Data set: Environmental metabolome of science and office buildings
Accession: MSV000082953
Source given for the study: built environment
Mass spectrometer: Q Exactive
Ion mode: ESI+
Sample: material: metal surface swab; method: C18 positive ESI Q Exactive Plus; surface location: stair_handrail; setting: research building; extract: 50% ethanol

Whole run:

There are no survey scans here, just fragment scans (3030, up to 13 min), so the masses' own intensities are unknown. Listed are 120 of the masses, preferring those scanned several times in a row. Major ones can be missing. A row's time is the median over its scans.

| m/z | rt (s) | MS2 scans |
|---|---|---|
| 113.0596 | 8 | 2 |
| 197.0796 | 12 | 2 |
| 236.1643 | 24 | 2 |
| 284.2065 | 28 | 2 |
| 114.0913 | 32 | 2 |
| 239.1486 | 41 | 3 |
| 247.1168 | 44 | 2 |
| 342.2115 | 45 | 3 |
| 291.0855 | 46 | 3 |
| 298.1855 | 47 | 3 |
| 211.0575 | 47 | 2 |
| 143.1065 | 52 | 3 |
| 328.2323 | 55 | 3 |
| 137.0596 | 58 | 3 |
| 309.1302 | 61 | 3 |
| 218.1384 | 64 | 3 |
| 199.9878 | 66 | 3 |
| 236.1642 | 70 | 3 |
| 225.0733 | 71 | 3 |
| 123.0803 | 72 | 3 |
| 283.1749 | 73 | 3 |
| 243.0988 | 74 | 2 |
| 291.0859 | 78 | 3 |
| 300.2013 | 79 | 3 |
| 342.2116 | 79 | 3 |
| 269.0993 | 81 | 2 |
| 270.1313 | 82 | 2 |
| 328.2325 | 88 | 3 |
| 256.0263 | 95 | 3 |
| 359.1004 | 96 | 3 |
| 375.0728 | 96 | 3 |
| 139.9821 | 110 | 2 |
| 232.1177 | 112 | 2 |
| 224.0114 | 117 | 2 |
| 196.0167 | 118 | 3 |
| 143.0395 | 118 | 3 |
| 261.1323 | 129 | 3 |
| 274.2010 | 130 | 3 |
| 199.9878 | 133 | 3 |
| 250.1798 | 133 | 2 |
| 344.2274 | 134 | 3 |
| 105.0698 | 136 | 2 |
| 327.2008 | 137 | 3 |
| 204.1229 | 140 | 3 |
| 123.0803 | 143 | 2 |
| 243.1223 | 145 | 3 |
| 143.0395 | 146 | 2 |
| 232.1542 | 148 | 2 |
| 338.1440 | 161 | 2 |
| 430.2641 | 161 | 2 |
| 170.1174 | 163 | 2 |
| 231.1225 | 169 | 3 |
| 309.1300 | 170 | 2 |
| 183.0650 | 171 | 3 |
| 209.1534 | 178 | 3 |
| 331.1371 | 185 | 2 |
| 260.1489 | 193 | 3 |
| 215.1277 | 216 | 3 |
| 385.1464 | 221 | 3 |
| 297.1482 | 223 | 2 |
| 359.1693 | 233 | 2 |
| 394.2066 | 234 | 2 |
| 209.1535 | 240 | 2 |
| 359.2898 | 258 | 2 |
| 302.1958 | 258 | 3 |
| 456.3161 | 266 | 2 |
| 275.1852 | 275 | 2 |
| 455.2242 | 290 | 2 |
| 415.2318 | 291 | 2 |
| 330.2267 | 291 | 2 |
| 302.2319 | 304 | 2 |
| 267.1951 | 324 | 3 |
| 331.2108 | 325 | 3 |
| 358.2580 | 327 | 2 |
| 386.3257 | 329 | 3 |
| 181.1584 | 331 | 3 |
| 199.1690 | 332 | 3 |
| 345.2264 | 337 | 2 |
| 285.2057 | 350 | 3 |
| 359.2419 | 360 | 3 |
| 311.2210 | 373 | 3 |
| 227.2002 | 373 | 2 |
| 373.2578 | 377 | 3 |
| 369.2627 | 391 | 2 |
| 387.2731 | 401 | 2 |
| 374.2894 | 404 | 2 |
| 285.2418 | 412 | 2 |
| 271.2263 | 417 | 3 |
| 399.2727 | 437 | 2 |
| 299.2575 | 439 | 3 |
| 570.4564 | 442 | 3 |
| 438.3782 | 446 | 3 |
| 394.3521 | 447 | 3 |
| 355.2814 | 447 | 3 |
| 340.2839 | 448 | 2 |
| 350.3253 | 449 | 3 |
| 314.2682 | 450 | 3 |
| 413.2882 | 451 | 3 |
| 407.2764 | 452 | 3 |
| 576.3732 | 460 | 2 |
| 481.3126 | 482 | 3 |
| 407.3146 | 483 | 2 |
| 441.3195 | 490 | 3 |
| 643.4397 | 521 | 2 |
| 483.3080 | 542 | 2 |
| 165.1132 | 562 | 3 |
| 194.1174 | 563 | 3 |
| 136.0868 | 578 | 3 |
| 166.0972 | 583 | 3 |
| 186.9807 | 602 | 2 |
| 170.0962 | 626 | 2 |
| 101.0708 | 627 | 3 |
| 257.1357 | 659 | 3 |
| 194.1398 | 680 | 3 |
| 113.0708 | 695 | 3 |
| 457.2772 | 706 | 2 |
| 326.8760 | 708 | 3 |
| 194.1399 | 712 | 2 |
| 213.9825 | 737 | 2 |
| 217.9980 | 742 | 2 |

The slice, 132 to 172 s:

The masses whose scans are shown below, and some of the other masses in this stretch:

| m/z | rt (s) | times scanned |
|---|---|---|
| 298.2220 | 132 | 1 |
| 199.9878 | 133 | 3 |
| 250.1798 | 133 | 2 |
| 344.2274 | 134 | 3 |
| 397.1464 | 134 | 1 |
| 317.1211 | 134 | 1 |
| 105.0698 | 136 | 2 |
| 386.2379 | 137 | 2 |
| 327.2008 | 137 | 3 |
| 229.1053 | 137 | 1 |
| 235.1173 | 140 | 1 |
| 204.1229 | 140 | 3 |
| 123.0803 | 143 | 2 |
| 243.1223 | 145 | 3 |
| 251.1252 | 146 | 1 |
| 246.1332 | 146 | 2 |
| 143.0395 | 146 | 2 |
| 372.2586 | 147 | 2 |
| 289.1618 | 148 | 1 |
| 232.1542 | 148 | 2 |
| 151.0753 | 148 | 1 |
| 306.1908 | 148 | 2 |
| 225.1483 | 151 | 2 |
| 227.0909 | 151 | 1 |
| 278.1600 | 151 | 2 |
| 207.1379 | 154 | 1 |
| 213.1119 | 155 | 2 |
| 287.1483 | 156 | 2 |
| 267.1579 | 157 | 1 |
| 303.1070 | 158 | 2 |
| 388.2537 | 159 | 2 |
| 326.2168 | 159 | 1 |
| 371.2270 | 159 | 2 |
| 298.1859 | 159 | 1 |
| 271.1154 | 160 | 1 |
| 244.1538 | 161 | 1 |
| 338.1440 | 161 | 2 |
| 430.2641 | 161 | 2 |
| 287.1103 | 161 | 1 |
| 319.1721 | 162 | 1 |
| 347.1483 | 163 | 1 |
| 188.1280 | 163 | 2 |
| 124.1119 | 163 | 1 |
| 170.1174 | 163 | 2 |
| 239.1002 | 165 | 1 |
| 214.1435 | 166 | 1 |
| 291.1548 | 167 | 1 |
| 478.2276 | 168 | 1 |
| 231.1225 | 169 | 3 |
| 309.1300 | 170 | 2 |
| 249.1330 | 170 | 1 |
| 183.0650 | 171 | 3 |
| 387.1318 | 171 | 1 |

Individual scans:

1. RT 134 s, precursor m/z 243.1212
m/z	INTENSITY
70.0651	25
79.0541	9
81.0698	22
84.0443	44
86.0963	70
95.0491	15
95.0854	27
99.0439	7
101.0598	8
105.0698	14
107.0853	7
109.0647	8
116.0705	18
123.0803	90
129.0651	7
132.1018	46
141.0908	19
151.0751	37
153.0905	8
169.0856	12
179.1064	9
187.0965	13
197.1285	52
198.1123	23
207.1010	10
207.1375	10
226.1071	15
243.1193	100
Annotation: Mass differences fit 2 H2O to 207.1010, CH2O2 + H2O to 179.1064, C6H10O5 to 81.0698. By mass alone: 141.0908 C8H13O2+, 132.1018 C6H14NO2+, 123.0803 C8H11O+, 109.0647 C7H9O+, 107.0853 C8H11+, 105.0698 C8H9+, 101.0598 C5H9O2+, 99.0439 C5H7O2+, 95.0854 C7H11+, 95.0491 C6H7O+, 86.0963 C5H12N+, 84.0443 C4H6NO+, 81.0698 C6H9+, 79.0541 C6H7+, 70.0651 C4H8N+. Often a marker: 86.0963 (leucine or isoleucine immonium), 84.0443 (glutamate or glutamine fragment), 70.0651 (proline immonium); isomers are possible.

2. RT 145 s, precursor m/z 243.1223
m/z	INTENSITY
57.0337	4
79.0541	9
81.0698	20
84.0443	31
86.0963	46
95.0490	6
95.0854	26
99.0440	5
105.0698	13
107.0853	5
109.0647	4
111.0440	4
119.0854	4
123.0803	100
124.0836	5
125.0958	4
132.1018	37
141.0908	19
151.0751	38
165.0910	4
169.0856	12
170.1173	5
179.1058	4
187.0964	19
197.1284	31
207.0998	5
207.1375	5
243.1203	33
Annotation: Mass differences fit C6H10O5 to 81.0698. By mass alone: 170.1173 C9H16NO2+, 141.0908 C8H13O2+, 132.1018 C6H14NO2+, 123.0803 C8H11O+, 107.0853 C8H11+, 105.0698 C8H9+, 99.0440 C5H7O2+, 95.0854 C7H11+, 95.0490 C6H7O+, 86.0963 C5H12N+, 84.0443 C4H6NO+, 81.0698 C6H9+, 79.0541 C6H7+. Often a marker: 86.0963 (leucine or isoleucine immonium), 84.0443 (glutamate or glutamine fragment); isomers are possible.

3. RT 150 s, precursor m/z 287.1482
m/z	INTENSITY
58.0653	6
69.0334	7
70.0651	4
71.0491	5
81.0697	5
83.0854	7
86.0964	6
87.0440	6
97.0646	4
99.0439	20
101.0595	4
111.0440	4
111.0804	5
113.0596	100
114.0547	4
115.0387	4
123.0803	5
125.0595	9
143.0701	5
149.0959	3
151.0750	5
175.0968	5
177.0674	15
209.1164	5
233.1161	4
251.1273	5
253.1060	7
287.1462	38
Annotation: [M+H]+ of C14H22O6; best candidate, uncertain: C=C(C)C(=O)OCCOCCOCCOC(=O)C(=C)C. This scan alone may not settle the call. Confidence 0.62.
Peaks: 69.0334 = C4H5O+ | 71.0491 = C4H7O+ | 81.0697 = C6H9+ | 83.0854 = C6H11+ | 87.0440 = C4H7O2+ | 99.0439 = C5H7O2+ | 111.0804 = C7H11O+ | 113.0596 = C6H9O2+ | 123.0803 = C8H11O+ | 125.0595 = C7H9O2+ | 143.0701 = C7H11O3+ | 151.0750 = C9H11O2+ | 175.0968 = C8H15O4+ | 209.1164 = C12H17O3+ (C2H6O3 lost) | 251.1273 = C14H19O4+ (2 H2O lost) | 253.1060 = C13H17O5+ | 287.1462 = C14H23O6+ (precursor)
Structure candidates for C14H22O6 [M+H]+, most likely first: C=C(C)C(=O)OCCOCCOCCOC(=O)C(=C)C 0.62 | other 0.38

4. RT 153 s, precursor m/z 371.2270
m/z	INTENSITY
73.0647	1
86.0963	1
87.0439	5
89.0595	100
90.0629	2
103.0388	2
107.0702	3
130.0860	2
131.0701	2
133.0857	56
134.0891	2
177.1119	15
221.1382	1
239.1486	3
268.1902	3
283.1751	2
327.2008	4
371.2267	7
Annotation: Best structure, with high confidence: Octaethylene glycol, OCCOCCOCCOCCOCCOCCOCCOCCO (C16H34O9, [M+H]+). Confidence 0.92.
Peaks: 87.0439 = C4H7O2+ | 89.0595 = C4H9O2+ | 133.0857 = C6H13O3+ | 177.1119 = C8H17O4+ | 371.2267 = C16H35O9+ (precursor)
Structure candidates for C16H34O9 [M+H]+, most likely first: Octaethylene glycol, OCCOCCOCCOCCOCCOCCOCCOCCO 0.92 | other 0.08

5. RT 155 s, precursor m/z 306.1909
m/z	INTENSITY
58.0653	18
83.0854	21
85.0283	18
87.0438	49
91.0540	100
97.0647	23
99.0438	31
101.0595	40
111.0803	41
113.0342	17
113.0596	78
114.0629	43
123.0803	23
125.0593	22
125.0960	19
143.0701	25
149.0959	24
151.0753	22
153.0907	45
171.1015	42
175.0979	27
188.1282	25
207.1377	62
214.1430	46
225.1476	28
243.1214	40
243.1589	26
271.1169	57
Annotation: Ion formula C14H28NO6+; adduct and structure open. Confidence 0.98.
Peaks: 83.0854 = C6H11+ | 85.0283 = C4H5O2+ | 87.0438 = C4H7O2+ | 91.0540 = C7H7+ | 97.0647 = C6H9O+ | 99.0438 = C5H7O2+ | 101.0595 = C5H9O2+ | 111.0803 = C7H11O+ | 113.0596 = C6H9O2+ | 123.0803 = C8H11O+ | 125.0593 = C7H9O2+ | 125.0960 = C8H13O+ | 143.0701 = C7H11O3+ | 149.0959 = C10H13O+ | 151.0753 = C9H11O2+ | 153.0907 = C9H13O2+ | 171.1015 = C9H15O3+ | 175.0979 = C11H13NO+• | 188.1282 = C9H18NO3+ | 207.1377 = C13H19O2+ | 214.1430 = C11H20NO3+ (C3H8O3 lost) | 225.1476 = C13H21O3+ | 243.1214 = C12H19O5+ | 243.1589 = C13H23O4+ (CH5NO2 lost)

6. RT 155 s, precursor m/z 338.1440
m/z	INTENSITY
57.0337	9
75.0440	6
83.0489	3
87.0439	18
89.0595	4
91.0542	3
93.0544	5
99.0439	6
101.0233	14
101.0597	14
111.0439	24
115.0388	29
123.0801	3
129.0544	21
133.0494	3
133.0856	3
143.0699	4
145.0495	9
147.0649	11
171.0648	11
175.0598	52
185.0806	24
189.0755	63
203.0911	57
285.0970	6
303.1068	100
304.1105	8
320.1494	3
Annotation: C13H24NO9+; most likely C13H20O9 as [M+NH4]+. No structure assigned. Confidence 0.99.
Peaks: 57.0337 = C3H5O+ | 75.0440 = C3H7O2+ | 87.0439 = C4H7O2+ | 89.0595 = C4H9O2+ | 93.0544 = C3H9O3+ | 99.0439 = C5H7O2+ | 101.0233 = C4H5O3+ | 101.0597 = C5H9O2+ | 111.0439 = C6H7O2+ | 115.0388 = C5H7O3+ | 129.0544 = C6H9O3+ | 145.0495 = C6H9O4+ | 147.0649 = C6H11O4+ | 171.0648 = C8H11O4+ | 175.0598 = C7H11O5+ | 185.0806 = C9H13O4+ | 189.0755 = C8H13O5+ | 203.0911 = C9H15O5+ | 285.0970 = C13H17O7+ (2 H2O + NH3 lost) | 303.1068 = C13H19O8+ (H2O + NH3 lost)

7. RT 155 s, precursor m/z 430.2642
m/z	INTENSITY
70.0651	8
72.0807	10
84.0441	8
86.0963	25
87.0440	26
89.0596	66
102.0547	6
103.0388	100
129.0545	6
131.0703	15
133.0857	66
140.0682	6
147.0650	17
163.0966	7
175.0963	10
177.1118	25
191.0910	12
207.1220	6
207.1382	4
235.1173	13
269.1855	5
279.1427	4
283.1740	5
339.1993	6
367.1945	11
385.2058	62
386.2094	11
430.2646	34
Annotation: Ion formula C18H40NO10+; adduct and structure open. Confidence 0.97.
Peaks: 87.0440 = C4H7O2+ | 89.0596 = C4H9O2+ | 103.0388 = C4H7O3+ | 129.0545 = C6H9O3+ | 131.0703 = C6H11O3+ | 133.0857 = C6H13O3+ | 147.0650 = C6H11O4+ | 163.0966 = C7H15O4+ | 175.0963 = C8H15O4+ | 177.1118 = C8H17O4+ | 191.0910 = C8H15O5+ | 207.1220 = C9H19O5+ | 235.1173 = C10H19O6+ | 283.1740 = C12H27O7+ | 367.1945 = C16H31O9+ | 385.2058 = C16H33O10+ (C2H7N lost) | 430.2646 = C18H40NO10+ (precursor)

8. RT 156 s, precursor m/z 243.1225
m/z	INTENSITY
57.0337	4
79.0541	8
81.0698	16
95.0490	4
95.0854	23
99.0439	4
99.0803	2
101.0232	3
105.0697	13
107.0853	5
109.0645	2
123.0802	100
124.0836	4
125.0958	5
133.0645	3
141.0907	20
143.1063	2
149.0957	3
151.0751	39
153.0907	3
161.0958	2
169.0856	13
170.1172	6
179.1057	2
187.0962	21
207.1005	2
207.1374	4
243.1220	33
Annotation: Ion formula C12H19O5+; adduct and structure open. Confidence 0.99.
Peaks: 57.0337 = C3H5O+ | 79.0541 = C6H7+ | 81.0698 = C6H9+ | 95.0854 = C7H11+ | 99.0439 = C5H7O2+ | 105.0697 = C8H9+ | 107.0853 = C8H11+ | 123.0802 = C8H11O+ | 125.0958 = C8H13O+ | 141.0907 = C8H13O2+ | 151.0751 = C9H11O2+ (C3H8O3 lost) | 169.0856 = C9H13O3+ (C3H6O2 lost) | 187.0962 = C9H15O4+ (C3H4O lost) | 243.1220 = C12H19O5+ (precursor)

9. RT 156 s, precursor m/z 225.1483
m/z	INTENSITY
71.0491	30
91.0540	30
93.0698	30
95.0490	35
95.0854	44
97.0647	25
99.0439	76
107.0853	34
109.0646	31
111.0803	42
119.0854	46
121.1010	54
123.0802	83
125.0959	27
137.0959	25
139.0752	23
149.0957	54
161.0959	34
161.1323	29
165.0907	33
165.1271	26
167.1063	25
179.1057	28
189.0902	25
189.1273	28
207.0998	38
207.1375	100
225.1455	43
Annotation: Ion formula C13H21O3+; adduct and structure open. Confidence 1.00.
Peaks: 71.0491 = C4H7O+ | 91.0540 = C7H7+ | 93.0698 = C7H9+ | 95.0490 = C6H7O+ | 95.0854 = C7H11+ | 97.0647 = C6H9O+ | 99.0439 = C5H7O2+ | 107.0853 = C8H11+ | 109.0646 = C7H9O+ | 111.0803 = C7H11O+ | 119.0854 = C9H11+ | 121.1010 = C9H13+ | 123.0802 = C8H11O+ | 125.0959 = C8H13O+ | 137.0959 = C9H13O+ (C4H8O2 lost) | 139.0752 = C8H11O2+ (C5H10O lost) | 149.0957 = C10H13O+ (C3H8O2 lost) | 161.0959 = C11H13O+ | 161.1323 = C12H17+ (CH2O2 + H2O lost) | 165.0907 = C10H13O2+ (C3H8O lost) | 165.1271 = C11H17O+ (C2H4O2 lost) | 167.1063 = C10H15O2+ (C3H6O lost) | 179.1057 = C11H15O2+ (C2H6O lost) | 189.1273 = C13H17O+ (2 H2O lost) | 207.1375 = C13H19O2+ (H2O lost)

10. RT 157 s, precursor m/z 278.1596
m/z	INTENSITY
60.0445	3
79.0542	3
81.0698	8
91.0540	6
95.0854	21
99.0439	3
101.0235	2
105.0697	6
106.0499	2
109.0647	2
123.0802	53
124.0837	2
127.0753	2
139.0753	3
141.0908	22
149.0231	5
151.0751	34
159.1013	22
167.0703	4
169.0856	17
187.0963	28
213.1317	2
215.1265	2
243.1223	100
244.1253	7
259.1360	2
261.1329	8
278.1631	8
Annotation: Ion formula C12H24NO6+; adduct and structure open. Confidence 0.98.
Peaks: 81.0698 = C6H9+ | 91.0540 = C7H7+ | 95.0854 = C7H11+ | 105.0697 = C8H9+ | 123.0802 = C8H11O+ | 141.0908 = C8H13O2+ | 149.0231 = C8H5O3+ | 151.0751 = C9H11O2+ | 159.1013 = C8H15O3+ | 169.0856 = C9H13O3+ | 187.0963 = C9H15O4+ (C3H9NO2 lost) | 243.1223 = C12H19O5+ (H2O + NH3 lost) | 261.1329 = C12H21O6+ (NH3 lost)

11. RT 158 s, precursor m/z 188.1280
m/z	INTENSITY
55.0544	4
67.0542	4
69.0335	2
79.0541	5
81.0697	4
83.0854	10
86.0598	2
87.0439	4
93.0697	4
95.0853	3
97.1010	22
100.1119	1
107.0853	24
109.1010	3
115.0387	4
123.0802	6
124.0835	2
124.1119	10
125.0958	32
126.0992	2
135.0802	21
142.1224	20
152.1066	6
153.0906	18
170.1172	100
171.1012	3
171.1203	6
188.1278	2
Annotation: Ion formula C9H18NO3+; adduct and structure open. Confidence 1.00.
Peaks: 67.0542 = C5H7+ | 79.0541 = C6H7+ | 83.0854 = C6H11+ | 87.0439 = C4H7O2+ | 97.1010 = C7H13+ (C2H5NO3 lost) | 107.0853 = C8H11+ | 123.0802 = C8H11O+ | 124.1119 = C8H14N+ (CH2O2 + H2O lost) | 125.0958 = C8H13O+ (CH5NO2 lost) | 135.0802 = C9H11O+ (2 H2O + NH3 lost) | 142.1224 = C8H16NO+ (CH2O2 lost) | 152.1066 = C9H14NO+ (2 H2O lost) | 153.0906 = C9H13O2+ (H2O + NH3 lost) | 170.1172 = C9H16NO2+ (H2O lost) | 188.1278 = C9H18NO3+ (precursor)

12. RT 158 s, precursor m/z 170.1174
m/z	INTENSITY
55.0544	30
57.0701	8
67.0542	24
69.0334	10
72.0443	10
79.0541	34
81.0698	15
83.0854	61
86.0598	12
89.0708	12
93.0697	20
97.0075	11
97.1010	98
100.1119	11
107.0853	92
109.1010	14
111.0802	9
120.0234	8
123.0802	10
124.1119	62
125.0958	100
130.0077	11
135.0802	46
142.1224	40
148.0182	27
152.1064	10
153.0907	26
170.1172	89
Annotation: Ion formula C9H16NO2+; adduct and structure open. Confidence 1.00.
Peaks: 55.0544 = C4H7+ | 57.0701 = C4H9+ | 67.0542 = C5H7+ | 69.0334 = C4H5O+ | 72.0443 = C3H6NO+ (C6H10O lost) | 79.0541 = C6H7+ (C3H9NO2 lost) | 81.0698 = C6H9+ (C3H7NO2 lost) | 83.0854 = C6H11+ (C3H5NO2 lost) | 86.0598 = C4H8NO+ (C5H8O lost) | 93.0697 = C7H9+ (C2H7NO2 lost) | 97.1010 = C7H13+ (C2H3NO2 lost) | 100.1119 = C6H14N+ (C3H2O2 lost) | 107.0853 = C8H11+ (CH5NO2 lost) | 109.1010 = C8H13+ (CH3NO2 lost) | 111.0802 = C7H11O+ (C2H5NO lost) | 123.0802 = C8H11O+ (CH5NO lost) | 124.1119 = C8H14N+ (CH2O2 lost) | 125.0958 = C8H13O+ (CH3NO lost) | 135.0802 = C9H11O+ (H2O + NH3 lost) | 142.1224 = C8H16NO+ (CO lost) | 152.1064 = C9H14NO+ (H2O lost) | 153.0907 = C9H13O2+ (NH3 lost) | 170.1172 = C9H16NO2+ (precursor)

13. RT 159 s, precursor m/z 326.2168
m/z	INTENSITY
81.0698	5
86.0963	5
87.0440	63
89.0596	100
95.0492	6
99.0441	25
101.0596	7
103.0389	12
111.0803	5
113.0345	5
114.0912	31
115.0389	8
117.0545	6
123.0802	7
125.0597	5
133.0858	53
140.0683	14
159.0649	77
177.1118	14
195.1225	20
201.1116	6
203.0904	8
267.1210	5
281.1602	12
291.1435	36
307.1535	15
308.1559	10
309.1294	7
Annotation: Ion formula C14H32NO7+; adduct and structure open. Confidence 0.95.
Peaks: 81.0698 = C6H9+ | 87.0440 = C4H7O2+ | 89.0596 = C4H9O2+ | 95.0492 = C6H7O+ | 99.0441 = C5H7O2+ | 101.0596 = C5H9O2+ | 103.0389 = C4H7O3+ | 111.0803 = C7H11O+ | 115.0389 = C5H7O3+ | 117.0545 = C5H9O3+ | 123.0802 = C8H11O+ | 125.0597 = C7H9O2+ | 133.0858 = C6H13O3+ | 159.0649 = C7H11O4+ | 177.1118 = C8H17O4+ | 195.1225 = C8H19O5+

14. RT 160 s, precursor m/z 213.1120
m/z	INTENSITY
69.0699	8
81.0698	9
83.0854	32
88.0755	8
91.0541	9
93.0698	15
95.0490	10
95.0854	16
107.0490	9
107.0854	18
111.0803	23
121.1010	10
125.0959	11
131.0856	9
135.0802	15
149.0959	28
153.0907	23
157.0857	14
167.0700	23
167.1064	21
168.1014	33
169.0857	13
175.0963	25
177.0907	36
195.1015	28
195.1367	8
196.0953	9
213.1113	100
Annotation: C11H17O4+; most likely C11H16O4 as [M+H]+. No structure assigned. Confidence 0.92.
Peaks: 69.0699 = C5H9+ | 81.0698 = C6H9+ | 83.0854 = C6H11+ | 91.0541 = C7H7+ | 93.0698 = C7H9+ | 95.0490 = C6H7O+ | 95.0854 = C7H11+ | 107.0490 = C7H7O+ | 107.0854 = C8H11+ | 111.0803 = C7H11O+ | 121.1010 = C9H13+ (C2H4O4 lost) | 125.0959 = C8H13O+ (C3H4O3 lost) | 131.0856 = C10H11+ | 135.0802 = C9H11O+ (C2H6O3 lost) | 149.0959 = C10H13O+ (CH2O2 + H2O lost) | 153.0907 = C9H13O2+ (C2H4O2 lost) | 157.0857 = C8H13O3+ (C3H4O lost) | 167.0700 = C9H11O3+ (C2H6O lost) | 167.1064 = C10H15O2+ (CH2O2 lost) | 169.0857 = C9H13O3+ (C2H4O lost) | 175.0963 = C8H15O4+ (C3H2 lost) | 177.0907 = C11H13O2+ (2 H2O lost) | 195.1015 = C11H15O3+ (H2O lost) | 213.1113 = C11H17O4+ (precursor)
Structure candidates for C11H16O4 [M+H]+, most likely first: 8-oxo-8-prop-2-ynoxyoctanoic acid, C#CCOC(=O)CCCCCCC(=O)O 0.34 | other 0.66

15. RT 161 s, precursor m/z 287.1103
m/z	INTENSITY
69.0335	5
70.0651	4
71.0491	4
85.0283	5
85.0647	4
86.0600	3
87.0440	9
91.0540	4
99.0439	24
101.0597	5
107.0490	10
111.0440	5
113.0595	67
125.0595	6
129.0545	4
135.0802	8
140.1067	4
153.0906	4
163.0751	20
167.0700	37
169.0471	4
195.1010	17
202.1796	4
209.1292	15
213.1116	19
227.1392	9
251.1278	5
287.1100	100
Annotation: By mass alone: 140.1067 C8H14NO+, 135.0802 C9H11O+, 129.0545 C6H9O3+, 125.0595 C7H9O2+, 113.0595 C6H9O2+, 111.0440 C6H7O2+, 107.0490 C7H7O+, 101.0597 C5H9O2+, 99.0439 C5H7O2+, 91.0540 C7H7+, 87.0440 C4H7O2+, 86.0600 C4H8NO+, 85.0647 C5H9O+, 85.0283 C4H5O2+, 71.0491 C4H7O+, 70.0651 C4H8N+, 69.0335 C4H5O+.

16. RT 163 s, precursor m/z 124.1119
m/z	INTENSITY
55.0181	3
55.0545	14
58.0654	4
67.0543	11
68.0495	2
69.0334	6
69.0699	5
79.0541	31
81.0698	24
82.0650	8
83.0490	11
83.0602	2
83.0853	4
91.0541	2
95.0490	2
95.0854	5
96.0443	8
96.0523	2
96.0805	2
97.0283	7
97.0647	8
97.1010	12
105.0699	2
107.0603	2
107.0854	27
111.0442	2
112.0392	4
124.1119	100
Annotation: Ion formula C8H14N+; adduct and structure open. Confidence 0.99.
Peaks: 55.0545 = C4H7+ (C4H7N lost) | 58.0654 = C3H8N+ (C5H6 lost) | 67.0543 = C5H7+ (C3H7N lost) | 68.0495 = C4H6N+ (C4H8 lost) | 69.0699 = C5H9+ (C3H5N lost) | 79.0541 = C6H7+ (C2H7N lost) | 81.0698 = C6H9+ (C2H5N lost) | 82.0650 = C5H8N+ (C3H6 lost) | 83.0853 = C6H11+ (C2H3N lost) | 95.0854 = C7H11+ (CH3N lost) | 96.0805 = C6H10N+ (C2H4 lost) | 97.1010 = C7H13+ (HCN lost) | 107.0854 = C8H11+ (NH3 lost) | 124.1119 = C8H14N+ (precursor)

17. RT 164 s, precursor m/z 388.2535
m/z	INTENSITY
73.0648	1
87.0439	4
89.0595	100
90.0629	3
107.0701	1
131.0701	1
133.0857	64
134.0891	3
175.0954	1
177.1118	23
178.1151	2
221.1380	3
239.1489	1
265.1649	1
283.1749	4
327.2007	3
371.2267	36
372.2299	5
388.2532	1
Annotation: Appears at about the same time as scan 4, and the two masses fit one molecule, C16H34O9, as [M+H]+ there and [M+NH4]+ here. Best structure, with high confidence: Octaethylene glycol, OCCOCCOCCOCCOCCOCCOCCOCCO (C16H34O9, [M+NH4]+). Confidence 0.91.
Peaks: 87.0439 = C4H7O2+ | 89.0595 = C4H9O2+ | 133.0857 = C6H13O3+ | 177.1118 = C8H17O4+ | 371.2267 = C16H35O9+ (NH3 lost) | 388.2532 = C16H38NO9+ (precursor)
Structure candidates for C16H34O9 [M+NH4]+, most likely first: Octaethylene glycol, OCCOCCOCCOCCOCCOCCOCCOCCO 0.91 | other 0.09

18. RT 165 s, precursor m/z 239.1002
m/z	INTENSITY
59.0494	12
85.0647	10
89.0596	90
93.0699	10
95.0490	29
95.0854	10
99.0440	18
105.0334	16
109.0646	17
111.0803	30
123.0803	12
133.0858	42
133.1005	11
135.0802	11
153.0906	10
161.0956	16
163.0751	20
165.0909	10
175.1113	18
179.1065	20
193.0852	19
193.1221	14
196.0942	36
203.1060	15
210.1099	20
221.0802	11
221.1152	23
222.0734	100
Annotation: C9H16N2NaO4+; most likely C9H16N2O4 as [M+Na]+. No structure assigned. Another ion of the same compound would help confirm this. Confidence 0.91.
Peaks: 59.0494 = C3H7O+ | 85.0647 = C5H9O+ | 89.0596 = C4H9O2+ | 93.0699 = C7H9+ | 95.0490 = C6H7O+ | 95.0854 = C7H11+ | 99.0440 = C5H7O2+ | 105.0334 = C7H5O+ | 109.0646 = C7H9O+ | 111.0803 = C7H11O+ | 123.0803 = C8H11O+ | 133.0858 = C6H13O3+ | 153.0906 = C9H13O2+ (H3N2NaO2 lost) | 196.0942 = C8H15NNaO3+ (HNCO lost) | 222.0734 = C9H13NNaO4+ (NH3 lost)

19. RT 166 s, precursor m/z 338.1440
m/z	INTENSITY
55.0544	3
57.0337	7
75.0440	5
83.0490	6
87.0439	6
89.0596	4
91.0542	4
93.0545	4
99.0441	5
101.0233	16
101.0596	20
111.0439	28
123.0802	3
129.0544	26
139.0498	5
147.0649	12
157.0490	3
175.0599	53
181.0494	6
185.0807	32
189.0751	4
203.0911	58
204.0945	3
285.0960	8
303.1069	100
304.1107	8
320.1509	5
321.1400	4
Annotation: C13H24NO9+; most likely C13H20O9 as [M+NH4]+. No structure assigned. Confidence 1.00.
Peaks: 57.0337 = C3H5O+ | 75.0440 = C3H7O2+ | 83.0490 = C5H7O+ | 87.0439 = C4H7O2+ | 91.0542 = C7H7+ | 99.0441 = C5H7O2+ | 101.0233 = C4H5O3+ | 101.0596 = C5H9O2+ | 111.0439 = C6H7O2+ | 129.0544 = C6H9O3+ | 147.0649 = C6H11O4+ | 175.0599 = C7H11O5+ | 181.0494 = C9H9O4+ | 185.0807 = C9H13O4+ | 203.0911 = C9H15O5+ | 285.0960 = C13H17O7+ (2 H2O + NH3 lost) | 303.1069 = C13H19O8+ (H2O + NH3 lost)

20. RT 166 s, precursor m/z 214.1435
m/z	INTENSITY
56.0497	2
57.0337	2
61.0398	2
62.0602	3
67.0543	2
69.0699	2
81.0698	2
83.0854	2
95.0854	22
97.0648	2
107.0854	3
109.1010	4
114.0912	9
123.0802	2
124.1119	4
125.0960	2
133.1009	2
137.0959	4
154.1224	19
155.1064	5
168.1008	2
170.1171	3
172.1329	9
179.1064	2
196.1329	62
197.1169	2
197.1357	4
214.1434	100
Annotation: Ion formula C11H20NO3+; adduct and structure open. Confidence 1.00.
Peaks: 62.0602 = C2H8NO+ | 95.0854 = C7H11+ | 107.0854 = C8H11+ | 109.1010 = C8H13+ | 114.0912 = C6H12NO+ | 123.0802 = C8H11O+ (C3H9NO2 lost) | 124.1119 = C8H14N+ (C3H6O3 lost) | 137.0959 = C9H13O+ (C2H7NO2 lost) | 154.1224 = C9H16NO+ (C2H4O2 lost) | 155.1064 = C9H15O2+ (C2H5NO lost) | 170.1171 = C9H16NO2+ (C2H4O lost) | 172.1329 = C9H18NO2+ (C2H2O lost) | 196.1329 = C11H18NO2+ (H2O lost) | 214.1434 = C11H20NO3+ (precursor)

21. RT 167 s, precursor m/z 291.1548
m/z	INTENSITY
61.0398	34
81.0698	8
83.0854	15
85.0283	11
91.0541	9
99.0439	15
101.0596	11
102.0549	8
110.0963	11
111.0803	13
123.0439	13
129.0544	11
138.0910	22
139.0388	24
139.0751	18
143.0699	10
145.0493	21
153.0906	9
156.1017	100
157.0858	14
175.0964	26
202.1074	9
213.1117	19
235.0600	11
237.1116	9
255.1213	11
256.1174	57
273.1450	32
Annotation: Tentative composition C12H23N2O6+. Confidence 0.63.
Peaks: 81.0698 = C6H9+ | 83.0854 = C6H11+ | 85.0283 = C4H5O2+ | 91.0541 = C7H7+ | 99.0439 = C5H7O2+ | 101.0596 = C5H9O2+ | 102.0549 = C4H8NO2+ | 110.0963 = C7H12N+ | 111.0803 = C7H11O+ | 123.0439 = C7H7O2+ | 129.0544 = C6H9O3+ | 138.0910 = C8H12NO+ | 139.0388 = C7H7O3+ | 139.0751 = C8H11O2+ | 143.0699 = C7H11O3+ | 145.0493 = C6H9O4+ | 153.0906 = C9H13O2+ | 156.1017 = C8H14NO2+ | 157.0858 = C8H13O3+ | 175.0964 = C8H15O4+ | 202.1074 = C9H16NO4+ (C3H7NO2 lost) | 213.1117 = C11H17O4+ (CH6N2O2 lost) | 256.1174 = C12H18NO5+ (H2O + NH3 lost) | 273.1450 = C12H21N2O5+ (H2O lost)

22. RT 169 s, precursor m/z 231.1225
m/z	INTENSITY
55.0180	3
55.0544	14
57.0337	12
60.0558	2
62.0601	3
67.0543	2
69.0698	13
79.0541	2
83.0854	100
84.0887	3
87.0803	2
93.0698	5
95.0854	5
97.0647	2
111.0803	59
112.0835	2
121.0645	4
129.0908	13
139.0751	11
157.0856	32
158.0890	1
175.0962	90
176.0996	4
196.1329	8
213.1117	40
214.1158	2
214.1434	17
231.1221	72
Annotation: Ion formula C11H19O5+; adduct and structure open. Confidence 1.00.
Peaks: 55.0544 = C4H7+ | 57.0337 = C3H5O+ | 69.0698 = C5H9+ | 83.0854 = C6H11+ | 93.0698 = C7H9+ | 95.0854 = C7H11+ | 111.0803 = C7H11O+ | 129.0908 = C7H13O2+ | 139.0751 = C8H11O2+ (C3H8O3 lost) | 157.0856 = C8H13O3+ (C3H6O2 lost) | 175.0962 = C8H15O4+ (C3H4O lost) | 213.1117 = C11H17O4+ (H2O lost) | 231.1221 = C11H19O5+ (precursor)

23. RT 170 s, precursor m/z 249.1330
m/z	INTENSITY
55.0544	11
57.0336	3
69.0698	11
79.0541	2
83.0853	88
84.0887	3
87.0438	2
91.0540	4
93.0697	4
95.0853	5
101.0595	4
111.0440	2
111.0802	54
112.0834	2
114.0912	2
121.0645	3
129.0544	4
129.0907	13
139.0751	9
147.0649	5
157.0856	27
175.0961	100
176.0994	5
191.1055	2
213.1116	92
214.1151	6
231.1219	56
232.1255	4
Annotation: A weak lead: MG 8:1;O2, C11H20O6, [M+H]+. Confidence 0.56.
Peaks: 55.0544 = C4H7+ | 69.0698 = C5H9+ | 83.0853 = C6H11+ | 95.0853 = C7H11+ | 101.0595 = C5H9O2+ | 111.0802 = C7H11O+ | 129.0907 = C7H13O2+ | 139.0751 = C8H11O2+ | 147.0649 = C6H11O4+ | 157.0856 = C8H13O3+ (C3H8O3 lost) | 175.0961 = C8H15O4+ (C3H6O2 lost) | 213.1116 = C11H17O4+ (2 H2O lost) | 231.1219 = C11H19O5+ (H2O lost)

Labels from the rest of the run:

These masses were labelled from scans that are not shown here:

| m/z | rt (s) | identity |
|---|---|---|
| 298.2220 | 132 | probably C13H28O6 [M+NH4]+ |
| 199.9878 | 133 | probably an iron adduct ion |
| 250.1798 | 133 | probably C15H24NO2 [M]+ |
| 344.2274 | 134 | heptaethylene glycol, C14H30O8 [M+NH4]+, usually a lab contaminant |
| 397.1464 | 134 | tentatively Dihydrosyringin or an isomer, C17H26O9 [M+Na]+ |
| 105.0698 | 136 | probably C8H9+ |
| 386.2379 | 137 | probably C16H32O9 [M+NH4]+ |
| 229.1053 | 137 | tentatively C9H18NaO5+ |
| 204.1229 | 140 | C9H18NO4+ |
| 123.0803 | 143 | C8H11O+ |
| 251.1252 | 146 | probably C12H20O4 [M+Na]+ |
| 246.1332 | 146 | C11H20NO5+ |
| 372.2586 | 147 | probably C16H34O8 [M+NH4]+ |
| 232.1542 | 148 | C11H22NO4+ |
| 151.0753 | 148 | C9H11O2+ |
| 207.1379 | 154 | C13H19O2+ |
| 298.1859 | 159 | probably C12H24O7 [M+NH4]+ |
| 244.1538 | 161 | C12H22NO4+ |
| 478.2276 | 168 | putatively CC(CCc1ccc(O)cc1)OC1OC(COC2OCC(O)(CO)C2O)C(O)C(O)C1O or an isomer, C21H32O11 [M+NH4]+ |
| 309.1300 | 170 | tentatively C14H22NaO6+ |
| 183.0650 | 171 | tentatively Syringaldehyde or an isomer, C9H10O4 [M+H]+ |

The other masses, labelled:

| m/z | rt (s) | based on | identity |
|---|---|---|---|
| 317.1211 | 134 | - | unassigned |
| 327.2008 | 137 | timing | probably [M+H]+ of the molecule that gives 344.2274 (heptaethylene glycol), usually a lab contaminant |
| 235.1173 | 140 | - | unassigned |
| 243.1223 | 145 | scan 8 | C12H19O5+ |
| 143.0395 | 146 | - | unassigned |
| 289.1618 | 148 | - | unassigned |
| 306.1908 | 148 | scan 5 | C14H28NO6+ |
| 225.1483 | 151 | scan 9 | C13H21O3+ |
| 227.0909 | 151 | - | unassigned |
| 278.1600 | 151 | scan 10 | C12H24NO6+ |
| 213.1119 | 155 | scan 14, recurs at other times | probably C11H16O4 [M+H]+ (perhaps background, or a peak's tail) |
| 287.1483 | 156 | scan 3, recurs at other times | tentatively C=C(C)C(=O)OCCOCCOCCOC(=O)C(=C)C, C14H22O6 [M+H]+, usually a lab contaminant (perhaps background, or a peak's tail) |
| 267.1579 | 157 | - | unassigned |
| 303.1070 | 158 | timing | probably [M+H-H2O]+ of the molecule that gives 338.1440 (C13H20O9) |
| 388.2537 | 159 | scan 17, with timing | probably [M+NH4]+ of the molecule that gives 371.2270 (Octaethylene glycol), usually a lab contaminant |
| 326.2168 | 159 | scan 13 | C14H32NO7+ |
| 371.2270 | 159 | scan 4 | Octaethylene glycol, C16H34O9 [M+H]+, usually a lab contaminant |
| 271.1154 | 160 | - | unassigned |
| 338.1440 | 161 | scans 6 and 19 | probably C13H20O9 [M+NH4]+ |
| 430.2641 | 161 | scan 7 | C18H40NO10+ |
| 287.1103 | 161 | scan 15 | unassigned |
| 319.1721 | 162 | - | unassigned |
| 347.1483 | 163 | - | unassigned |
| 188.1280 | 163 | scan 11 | C9H18NO3+ |
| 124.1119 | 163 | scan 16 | C8H14N+ |
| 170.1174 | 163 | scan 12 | C9H16NO2+ |
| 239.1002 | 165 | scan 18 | probably C9H16N2O4 [M+Na]+ |
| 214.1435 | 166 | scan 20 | C11H20NO3+ |
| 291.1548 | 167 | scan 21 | tentatively C12H23N2O6+ |
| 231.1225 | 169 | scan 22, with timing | probably [M+H-H2O]+ of the molecule that gives 249.1330 (tentatively MG 8:1;O2) |
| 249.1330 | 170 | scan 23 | tentatively MG 8:1;O2, C11H20O6 [M+H]+ |
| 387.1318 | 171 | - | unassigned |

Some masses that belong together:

- At 134 s, 2 masses probably come from one molecule, heptaethylene glycol (C14H30O8), usually a lab contaminant: 344.2274 [M+NH4]+ and 327.2008 [M+H]+.
- At 159 s, 2 masses probably come from one molecule, Octaethylene glycol (C16H34O9), usually a lab contaminant: 371.2270 [M+H]+ and 388.2537 [M+NH4]+.
- At 161 s, 2 masses probably come from one molecule, C13H20O9: 338.1440 [M+NH4]+ and 303.1070 [M+H-H2O]+.
- At 170 s, 2 masses probably come from one molecule, tentatively MG 8:1;O2 (C11H20O6): 249.1330 [M+H]+ and 231.1225 [M+H-H2O]+.